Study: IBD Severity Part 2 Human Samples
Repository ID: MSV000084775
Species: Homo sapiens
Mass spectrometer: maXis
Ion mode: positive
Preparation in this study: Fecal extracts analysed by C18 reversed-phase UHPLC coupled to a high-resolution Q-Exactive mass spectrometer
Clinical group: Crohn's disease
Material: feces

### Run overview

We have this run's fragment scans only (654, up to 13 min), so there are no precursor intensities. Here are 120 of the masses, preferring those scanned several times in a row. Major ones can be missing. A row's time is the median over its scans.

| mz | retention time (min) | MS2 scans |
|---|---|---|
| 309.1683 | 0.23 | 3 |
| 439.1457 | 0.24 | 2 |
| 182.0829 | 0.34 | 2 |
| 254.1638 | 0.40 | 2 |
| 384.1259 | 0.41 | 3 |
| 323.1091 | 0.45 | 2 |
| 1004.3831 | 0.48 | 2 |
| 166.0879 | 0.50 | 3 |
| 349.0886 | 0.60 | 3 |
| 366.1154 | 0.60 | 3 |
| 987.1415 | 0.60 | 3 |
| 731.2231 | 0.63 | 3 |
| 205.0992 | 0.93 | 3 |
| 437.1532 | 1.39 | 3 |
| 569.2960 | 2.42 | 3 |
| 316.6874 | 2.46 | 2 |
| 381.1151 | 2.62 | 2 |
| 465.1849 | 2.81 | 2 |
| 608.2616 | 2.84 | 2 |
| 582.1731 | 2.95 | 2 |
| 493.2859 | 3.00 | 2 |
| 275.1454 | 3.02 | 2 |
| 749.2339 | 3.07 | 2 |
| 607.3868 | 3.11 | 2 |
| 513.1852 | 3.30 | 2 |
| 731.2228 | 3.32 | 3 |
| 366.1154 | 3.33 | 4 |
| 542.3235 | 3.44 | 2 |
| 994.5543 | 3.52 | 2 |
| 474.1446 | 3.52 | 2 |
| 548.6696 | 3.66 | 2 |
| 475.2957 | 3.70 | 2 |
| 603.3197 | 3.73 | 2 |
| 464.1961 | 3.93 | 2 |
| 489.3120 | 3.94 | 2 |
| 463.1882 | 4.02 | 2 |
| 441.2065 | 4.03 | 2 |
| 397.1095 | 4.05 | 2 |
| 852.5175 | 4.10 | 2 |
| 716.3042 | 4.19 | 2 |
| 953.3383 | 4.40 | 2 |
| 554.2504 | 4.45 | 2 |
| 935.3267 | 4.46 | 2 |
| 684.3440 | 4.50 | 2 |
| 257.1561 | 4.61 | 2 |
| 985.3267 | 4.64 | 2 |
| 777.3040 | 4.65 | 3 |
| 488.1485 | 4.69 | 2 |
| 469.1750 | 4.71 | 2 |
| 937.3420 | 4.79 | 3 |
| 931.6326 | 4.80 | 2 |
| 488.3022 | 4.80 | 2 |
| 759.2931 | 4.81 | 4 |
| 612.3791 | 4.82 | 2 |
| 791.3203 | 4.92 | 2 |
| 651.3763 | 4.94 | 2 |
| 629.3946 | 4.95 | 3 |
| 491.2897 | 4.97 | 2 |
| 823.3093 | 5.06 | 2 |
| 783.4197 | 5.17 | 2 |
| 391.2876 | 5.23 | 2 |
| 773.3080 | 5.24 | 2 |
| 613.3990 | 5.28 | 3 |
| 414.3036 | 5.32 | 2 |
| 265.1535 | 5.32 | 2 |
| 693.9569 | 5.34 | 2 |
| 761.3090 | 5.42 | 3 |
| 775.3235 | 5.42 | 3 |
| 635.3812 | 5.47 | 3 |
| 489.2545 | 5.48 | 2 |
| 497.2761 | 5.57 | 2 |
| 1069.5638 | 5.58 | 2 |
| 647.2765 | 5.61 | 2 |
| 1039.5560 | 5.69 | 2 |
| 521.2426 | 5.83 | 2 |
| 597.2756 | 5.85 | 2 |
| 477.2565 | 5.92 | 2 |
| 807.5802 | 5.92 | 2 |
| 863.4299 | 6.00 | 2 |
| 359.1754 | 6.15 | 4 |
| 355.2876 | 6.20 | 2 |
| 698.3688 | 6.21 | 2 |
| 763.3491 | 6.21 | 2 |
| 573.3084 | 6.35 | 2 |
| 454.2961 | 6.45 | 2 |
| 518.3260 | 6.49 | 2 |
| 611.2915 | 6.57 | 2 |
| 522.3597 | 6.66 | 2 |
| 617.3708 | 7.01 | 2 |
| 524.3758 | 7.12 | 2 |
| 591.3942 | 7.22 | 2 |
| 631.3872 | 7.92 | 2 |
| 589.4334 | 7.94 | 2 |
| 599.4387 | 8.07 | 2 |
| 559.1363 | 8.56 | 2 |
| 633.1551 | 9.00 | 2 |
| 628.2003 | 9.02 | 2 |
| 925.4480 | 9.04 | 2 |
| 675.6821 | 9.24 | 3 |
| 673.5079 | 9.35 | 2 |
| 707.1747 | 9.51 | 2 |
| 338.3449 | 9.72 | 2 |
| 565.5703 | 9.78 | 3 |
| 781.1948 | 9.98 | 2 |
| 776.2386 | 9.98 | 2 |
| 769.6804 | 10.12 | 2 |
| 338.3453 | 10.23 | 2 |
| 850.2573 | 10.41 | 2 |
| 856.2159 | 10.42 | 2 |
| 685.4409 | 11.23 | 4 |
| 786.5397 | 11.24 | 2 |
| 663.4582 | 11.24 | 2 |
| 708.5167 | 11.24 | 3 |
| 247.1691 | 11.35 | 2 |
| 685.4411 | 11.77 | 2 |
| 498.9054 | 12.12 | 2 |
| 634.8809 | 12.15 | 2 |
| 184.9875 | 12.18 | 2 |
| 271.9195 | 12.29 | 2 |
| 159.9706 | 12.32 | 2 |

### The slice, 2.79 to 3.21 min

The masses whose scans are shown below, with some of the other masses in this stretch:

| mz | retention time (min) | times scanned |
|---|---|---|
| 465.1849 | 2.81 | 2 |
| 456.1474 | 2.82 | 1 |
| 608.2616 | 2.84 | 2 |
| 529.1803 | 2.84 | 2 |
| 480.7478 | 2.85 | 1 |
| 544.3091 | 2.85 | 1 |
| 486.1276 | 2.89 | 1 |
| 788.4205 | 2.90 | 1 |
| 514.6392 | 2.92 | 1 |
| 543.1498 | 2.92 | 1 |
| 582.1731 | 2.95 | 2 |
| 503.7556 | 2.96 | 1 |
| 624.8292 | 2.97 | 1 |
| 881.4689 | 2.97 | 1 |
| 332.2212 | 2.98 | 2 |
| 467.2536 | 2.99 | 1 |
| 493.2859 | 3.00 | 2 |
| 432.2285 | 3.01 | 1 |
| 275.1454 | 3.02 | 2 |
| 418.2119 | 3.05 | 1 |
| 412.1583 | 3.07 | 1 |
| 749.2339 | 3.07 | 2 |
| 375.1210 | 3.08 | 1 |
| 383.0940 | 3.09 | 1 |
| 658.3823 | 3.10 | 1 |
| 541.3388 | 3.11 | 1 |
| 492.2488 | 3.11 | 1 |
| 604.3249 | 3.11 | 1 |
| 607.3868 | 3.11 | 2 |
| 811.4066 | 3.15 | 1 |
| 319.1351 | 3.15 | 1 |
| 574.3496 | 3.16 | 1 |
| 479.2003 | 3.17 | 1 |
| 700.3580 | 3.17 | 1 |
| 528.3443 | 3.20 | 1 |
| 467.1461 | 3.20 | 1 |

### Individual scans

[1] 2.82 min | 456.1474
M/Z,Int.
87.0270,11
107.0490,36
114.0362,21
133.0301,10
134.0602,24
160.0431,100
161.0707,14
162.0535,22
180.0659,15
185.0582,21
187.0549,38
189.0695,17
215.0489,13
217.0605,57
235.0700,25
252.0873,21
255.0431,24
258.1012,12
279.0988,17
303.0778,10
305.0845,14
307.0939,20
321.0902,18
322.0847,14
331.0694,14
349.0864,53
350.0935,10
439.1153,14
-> Tentative composition C19H26N3O8S+.
Peak assignments: 87.0270: C4H7S+; 107.0490: C7H7O+; 134.0602: C8H8NO+; 160.0431: C6H10NO2S+; 161.0707: C9H9N2O+; 180.0659: C9H10NO3+; 217.0605: C11H9N2O3+; 252.0873: C12H14NO5+; 255.0431: C10H11N2O4S+; 258.1012: C8H20NO6S+; 279.0988: C13H15N2O5+; 305.0845: C16H17O4S+; 307.0939: C14H15N2O6+; 321.0902: C15H17N2O4S+; 322.0847: C14H16N3O4S+; 331.0694: C16H13NO7+•; 349.0864: C16H17N2O5S+

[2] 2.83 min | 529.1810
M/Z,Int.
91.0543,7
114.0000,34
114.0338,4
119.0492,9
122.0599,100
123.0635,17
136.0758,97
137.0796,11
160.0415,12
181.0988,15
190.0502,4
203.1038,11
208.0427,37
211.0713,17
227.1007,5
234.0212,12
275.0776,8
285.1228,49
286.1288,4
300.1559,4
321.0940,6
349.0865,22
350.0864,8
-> Likely formula C25H28N4O7S ([M+H]+, ion C25H29N4O7S+). Likely class: Peptidomimetics.
Peak assignments: 91.0543: C7H7+; 119.0492: C8H7O+; 122.0599: C7H8NO+; 136.0758: C8H10NO+; 190.0502: C10H8NO3+; 208.0427: C10H10NO2S+; 211.0713: C9H11N2O4+; 234.0212: C11H8NO3S+; 275.0776: C12H11N4O4+; 300.1559: C13H22N3O5+; 321.0940: C20H17O2S+

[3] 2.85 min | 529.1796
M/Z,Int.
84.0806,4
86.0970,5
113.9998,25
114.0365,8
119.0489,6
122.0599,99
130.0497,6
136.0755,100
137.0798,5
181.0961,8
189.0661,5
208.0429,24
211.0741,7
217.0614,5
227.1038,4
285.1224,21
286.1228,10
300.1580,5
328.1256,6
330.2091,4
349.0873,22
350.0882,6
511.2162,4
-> Likely formula C25H28N4O7S ([M+H]+, ion C25H29N4O7S+). Likely class: Peptidomimetics.
Peak assignments: 84.0806: C5H10N+; 86.0970: C5H12N+; 114.0365: C5H8NS+; 119.0489: C8H7O+; 122.0599: C7H8NO+; 130.0497: C5H8NO3+; 136.0755: C8H10NO+; 189.0661: C10H9N2O2+; 208.0429: C10H10NO2S+; 217.0614: C11H9N2O3+; 227.1038: C10H15N2O4+

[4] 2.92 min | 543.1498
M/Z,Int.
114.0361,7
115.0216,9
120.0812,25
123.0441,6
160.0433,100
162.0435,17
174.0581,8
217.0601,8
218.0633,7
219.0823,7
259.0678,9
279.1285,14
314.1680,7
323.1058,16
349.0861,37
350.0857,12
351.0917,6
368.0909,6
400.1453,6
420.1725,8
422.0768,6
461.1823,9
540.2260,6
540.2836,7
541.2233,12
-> Small ions: 123.0441 C7H7O2+, 120.0812 C8H10N+.

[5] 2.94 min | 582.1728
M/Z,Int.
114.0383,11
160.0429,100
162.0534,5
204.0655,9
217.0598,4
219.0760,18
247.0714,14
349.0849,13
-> [M+H]+ of C24H31N5O8S2; a weak lead is CC1(C)SC(C(NC(=O)C(N)c2ccc(O)cc2)C(=O)NC2C(=O)N3C2SC(C)(C)C3C(=O)O)NC1C(=O)O or something close to it.
Peak assignments: 114.0383: C5H8NS+; 160.0429: C6H10NO2S+; 204.0655: C11H10NO3+; 219.0760: C11H11N2O3+

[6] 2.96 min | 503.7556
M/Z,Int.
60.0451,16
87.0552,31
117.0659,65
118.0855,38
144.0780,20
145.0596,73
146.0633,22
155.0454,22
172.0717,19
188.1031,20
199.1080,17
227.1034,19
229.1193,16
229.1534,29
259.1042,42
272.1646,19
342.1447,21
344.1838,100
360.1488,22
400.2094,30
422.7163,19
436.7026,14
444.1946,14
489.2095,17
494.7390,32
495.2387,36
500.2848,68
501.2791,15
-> Small ions: 172.0717 C6H10N3O3+, 155.0454 C6H7N2O3+, 117.0659 C4H9N2O2+, 87.0552 C3H7N2O+, 60.0451 C2H6NO+.

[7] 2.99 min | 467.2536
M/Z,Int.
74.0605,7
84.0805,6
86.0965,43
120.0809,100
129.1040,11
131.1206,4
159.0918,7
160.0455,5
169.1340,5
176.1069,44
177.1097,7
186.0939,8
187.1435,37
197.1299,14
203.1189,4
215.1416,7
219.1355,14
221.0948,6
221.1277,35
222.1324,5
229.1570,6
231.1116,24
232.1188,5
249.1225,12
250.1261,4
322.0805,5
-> Likely formula C22H34N4O7 ([M+H]+, ion C22H35N4O7+).
Candidates for C22H34N4O7 [M+H]+, with the chance of each: CC(C)CC(NC(=O)C(NC(=O)C(N)Cc1ccccc1)C(C)O)C(=O)NC(CO)C(=O)O (in silico) 0.16; CCC(C)C(NC(=O)C(NC(=O)C(N)Cc1ccccc1)C(C)O)C(=O)NC(CO)C(=O)O (in silico) 0.07; none of these 0.77
Peak assignments: 74.0605: C3H8NO+; 84.0805: C5H10N+; 86.0965: C5H12N+; 120.0809: C8H10N+; 159.0918: C10H11N2+; 169.1340: C9H17N2O+; 176.1069: C11H14NO+; 187.1435: C9H19N2O2+; 203.1189: C12H15N2O+; 221.1277: C12H17N2O2+; 232.1188: C10H18NO5+

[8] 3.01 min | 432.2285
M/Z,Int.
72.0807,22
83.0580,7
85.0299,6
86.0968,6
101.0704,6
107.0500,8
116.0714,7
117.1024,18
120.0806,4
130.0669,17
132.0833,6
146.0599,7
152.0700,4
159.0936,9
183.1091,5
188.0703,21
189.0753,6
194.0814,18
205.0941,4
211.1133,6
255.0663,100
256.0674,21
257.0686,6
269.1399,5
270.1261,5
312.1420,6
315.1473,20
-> Small ions: 117.1024 C5H13N2O+, 116.0714 C5H10NO2+, 101.0704 C4H9N2O+, 86.0968 C5H12N+, 72.0807 C4H10N+.

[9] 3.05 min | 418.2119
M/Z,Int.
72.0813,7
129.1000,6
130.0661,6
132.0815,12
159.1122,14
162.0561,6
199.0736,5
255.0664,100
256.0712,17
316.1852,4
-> Small ions: 132.0815 C9H10N+, 72.0813 C4H10N+.

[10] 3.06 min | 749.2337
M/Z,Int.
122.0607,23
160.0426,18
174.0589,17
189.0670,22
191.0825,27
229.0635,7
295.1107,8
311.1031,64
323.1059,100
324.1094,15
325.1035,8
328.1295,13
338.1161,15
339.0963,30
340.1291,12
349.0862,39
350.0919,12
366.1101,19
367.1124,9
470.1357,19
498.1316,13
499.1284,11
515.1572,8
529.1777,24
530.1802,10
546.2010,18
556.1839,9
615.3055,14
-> Likely formula C32H40N6O11S2 ([M+H]+, ion C32H41N6O11S2+).
Candidates for C32H40N6O11S2 [M+H]+, with the chance of each: CC1(C)SC(C(NC(=O)C(NC(=O)C(NC(=O)C(N)c2ccc(O)cc2)C2NC(C(=O)O)C(C)(C)S2)c2ccc(O)cc2)C(=O)O)NC1C(=O)O 0.35; CC1(C)SC(CNC(=O)C(NC(=O)C(NC(=O)C(NC(=O)O)c2ccc(O)cc2)C2NC(C(=O)O)C(C)(C)S2)c2ccc(O)cc2)NC1C(=O)O (in silico) 0.06; CC1(C)SC(CN(C(=O)O)C(=O)C(NC(=O)C(NC(=O)C(N)c2ccc(O)cc2)C2NC(C(=O)O)C(C)(C)S2)c2ccc(O)cc2)NC1C(=O)O (in silico) 0.03; none of these 0.56
Peak assignments: 122.0607: C7H8NO+; 160.0426: C6H10NO2S+; 174.0589: C7H12NO2S+; 189.0670: C10H9N2O2+; 191.0825: C10H11N2O2+; 295.1107: C14H19N2O3S+

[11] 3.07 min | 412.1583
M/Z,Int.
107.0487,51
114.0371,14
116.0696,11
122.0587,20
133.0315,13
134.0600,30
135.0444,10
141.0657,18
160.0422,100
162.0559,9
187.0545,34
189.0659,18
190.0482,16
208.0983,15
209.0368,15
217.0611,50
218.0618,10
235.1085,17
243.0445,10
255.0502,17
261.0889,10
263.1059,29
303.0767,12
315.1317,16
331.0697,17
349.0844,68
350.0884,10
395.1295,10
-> Likely formula C18H22N2O6S ([M+NH4]+, ion C18H26N3O6S+).
Peak assignments: 107.0487: C7H7O+; 114.0371: C5H8NS+; 133.0315: C5H9O2S+; 134.0600: C8H8NO+; 135.0444: C8H7O2+; 141.0657: C6H9N2O2+; 160.0422: C6H10NO2S+; 162.0559: C9H8NO2+; 189.0659: C10H9N2O2+; 217.0611: C11H9N2O3+; 235.1085: C12H15N2O3+; 243.0445: C9H11N2O4S+; 263.1059: C10H19N2O4S+; 303.0767: C12H17NO6S+•; 349.0844: C16H17N2O5S+

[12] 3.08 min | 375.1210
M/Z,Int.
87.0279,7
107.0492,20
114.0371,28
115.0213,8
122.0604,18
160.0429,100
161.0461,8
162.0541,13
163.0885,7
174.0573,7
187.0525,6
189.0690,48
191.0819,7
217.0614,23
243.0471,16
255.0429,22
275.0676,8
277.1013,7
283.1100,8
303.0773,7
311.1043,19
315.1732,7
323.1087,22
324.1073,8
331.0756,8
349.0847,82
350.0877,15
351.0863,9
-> Small ions: 122.0604 C7H8NO+, 107.0492 C7H7O+.

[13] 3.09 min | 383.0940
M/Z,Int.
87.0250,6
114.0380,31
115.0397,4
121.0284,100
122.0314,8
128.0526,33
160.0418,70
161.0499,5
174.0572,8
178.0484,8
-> Likely formula C16H18N2O7S ([M+H]+, ion C16H19N2O7S+).
Candidates for C16H18N2O7S [M+H]+, with the chance of each: CC1(C)SC(C(NC(=O)C(=O)c2ccc(O)cc2)C(=O)O)NC1C(=O)O (in silico) 0.22; none of these 0.78
Peak assignments: 114.0380: C5H8NS+; 121.0284: C7H5O2+; 128.0526: C6H10NS+; 160.0418: C6H10NO2S+

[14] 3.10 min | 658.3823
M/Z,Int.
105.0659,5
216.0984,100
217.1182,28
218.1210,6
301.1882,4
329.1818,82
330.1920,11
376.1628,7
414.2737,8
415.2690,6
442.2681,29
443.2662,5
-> Likely formula C29H51N7O10 ([M+H]+, ion C29H52N7O10+). Likely class: Polypeptides.
Peak assignments: 105.0659: C3H9N2O2+; 216.0984: C8H14N3O4+; 217.1182: C9H17N2O4+; 301.1882: C13H25N4O4+

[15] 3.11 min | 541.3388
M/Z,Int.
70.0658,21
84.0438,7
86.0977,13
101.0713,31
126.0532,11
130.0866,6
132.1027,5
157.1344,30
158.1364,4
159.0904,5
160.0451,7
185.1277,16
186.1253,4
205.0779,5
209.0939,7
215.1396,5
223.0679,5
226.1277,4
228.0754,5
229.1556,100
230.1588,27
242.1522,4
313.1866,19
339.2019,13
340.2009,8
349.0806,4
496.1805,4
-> Likely formula C25H44N6O7 ([M+H]+, ion C25H45N6O7+).
Peak assignments: 70.0658: C4H8N+; 84.0438: C4H6NO+; 101.0713: C4H9N2O+; 126.0532: C4H6N4O+•; 130.0866: C6H12NO2+; 132.1027: C6H14NO2+; 157.1344: C8H17N2O+; 185.1277: C9H17N2O2+; 215.1396: C10H19N2O3+; 223.0679: C5H11N4O6+; 229.1556: C11H21N2O3+; 313.1866: C14H25N4O4+; 339.2019: C16H27N4O4+

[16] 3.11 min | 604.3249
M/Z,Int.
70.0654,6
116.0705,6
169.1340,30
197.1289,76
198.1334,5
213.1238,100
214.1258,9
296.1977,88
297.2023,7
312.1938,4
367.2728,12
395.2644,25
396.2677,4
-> Small ions: 169.1340 C9H17N2O+, 116.0705 C5H10NO2+, 70.0654 C4H8N+.

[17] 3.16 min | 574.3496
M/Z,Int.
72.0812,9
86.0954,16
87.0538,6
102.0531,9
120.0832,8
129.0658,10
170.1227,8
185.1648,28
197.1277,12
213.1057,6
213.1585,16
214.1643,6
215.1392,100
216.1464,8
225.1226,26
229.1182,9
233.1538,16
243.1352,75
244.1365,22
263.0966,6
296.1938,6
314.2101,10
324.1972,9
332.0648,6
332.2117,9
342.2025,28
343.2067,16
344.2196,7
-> Likely formula C26H47N5O9 ([M+H]+, ion C26H48N5O9+).
Peak assignments: 72.0812: C4H10N+; 129.0658: C5H9N2O2+; 185.1648: C10H21N2O+; 215.1392: C10H19N2O3+; 216.1464: C8H18N5O2+; 229.1182: C10H17N2O4+; 233.1538: C15H21O2+; 243.1352: C11H19N2O4+; 296.1938: C10H26N5O5+; 342.2025: C16H28N3O5+

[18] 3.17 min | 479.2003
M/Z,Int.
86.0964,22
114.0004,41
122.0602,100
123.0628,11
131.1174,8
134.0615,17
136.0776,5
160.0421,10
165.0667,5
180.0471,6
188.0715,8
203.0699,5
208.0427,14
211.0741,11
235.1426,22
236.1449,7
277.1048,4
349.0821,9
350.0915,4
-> Small ions: 122.0602 C7H8NO+, 86.0964 C5H12N+.

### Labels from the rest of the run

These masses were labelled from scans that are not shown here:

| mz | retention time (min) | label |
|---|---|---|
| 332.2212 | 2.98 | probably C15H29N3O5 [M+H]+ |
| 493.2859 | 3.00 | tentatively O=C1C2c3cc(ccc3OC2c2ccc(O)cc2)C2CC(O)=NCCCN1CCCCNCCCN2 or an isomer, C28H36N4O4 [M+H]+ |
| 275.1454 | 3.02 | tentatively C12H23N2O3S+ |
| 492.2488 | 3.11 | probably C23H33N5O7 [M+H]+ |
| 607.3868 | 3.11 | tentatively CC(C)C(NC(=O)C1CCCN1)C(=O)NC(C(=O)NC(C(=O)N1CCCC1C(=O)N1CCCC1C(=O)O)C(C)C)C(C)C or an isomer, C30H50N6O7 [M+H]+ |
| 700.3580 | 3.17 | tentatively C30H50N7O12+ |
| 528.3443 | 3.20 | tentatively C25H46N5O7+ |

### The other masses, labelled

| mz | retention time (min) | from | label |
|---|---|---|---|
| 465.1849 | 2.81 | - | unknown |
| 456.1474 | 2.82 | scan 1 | tentatively C19H26N3O8S+ |
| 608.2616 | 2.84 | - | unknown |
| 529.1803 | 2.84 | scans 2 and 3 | probably C25H28N4O7S [M+H]+ |
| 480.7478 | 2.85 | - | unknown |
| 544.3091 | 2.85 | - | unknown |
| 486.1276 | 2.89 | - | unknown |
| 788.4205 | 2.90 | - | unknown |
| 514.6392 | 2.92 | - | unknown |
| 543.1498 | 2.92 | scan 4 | unknown |
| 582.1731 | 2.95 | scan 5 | tentatively CC1(C)SC(C(NC(=O)C(N)c2ccc(O)cc2)C(=O)NC2C(=O)N3C2SC(C)(C)C3C(=O)O)NC1C(=O)O or an isomer, C24H31N5O8S2 [M+H]+ |
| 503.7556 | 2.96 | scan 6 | unknown |
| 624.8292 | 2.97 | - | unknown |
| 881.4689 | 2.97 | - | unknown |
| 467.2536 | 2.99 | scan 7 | probably C22H34N4O7 [M+H]+ |
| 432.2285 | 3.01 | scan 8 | unknown |
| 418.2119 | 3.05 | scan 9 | unknown |
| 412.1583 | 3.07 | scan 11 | probably C18H22N2O6S [M+NH4]+ |
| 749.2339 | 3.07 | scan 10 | probably C32H40N6O11S2 [M+H]+ |
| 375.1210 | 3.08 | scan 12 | unknown |
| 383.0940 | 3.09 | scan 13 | probably C16H18N2O7S [M+H]+ |
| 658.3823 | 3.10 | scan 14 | probably C29H51N7O10 [M+H]+ |
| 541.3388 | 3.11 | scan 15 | probably C25H44N6O7 [M+H]+ |
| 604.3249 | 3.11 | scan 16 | unknown |
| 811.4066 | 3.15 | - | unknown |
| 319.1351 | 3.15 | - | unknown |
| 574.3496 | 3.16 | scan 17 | probably C26H47N5O9 [M+H]+ |
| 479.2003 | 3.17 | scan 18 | unknown |
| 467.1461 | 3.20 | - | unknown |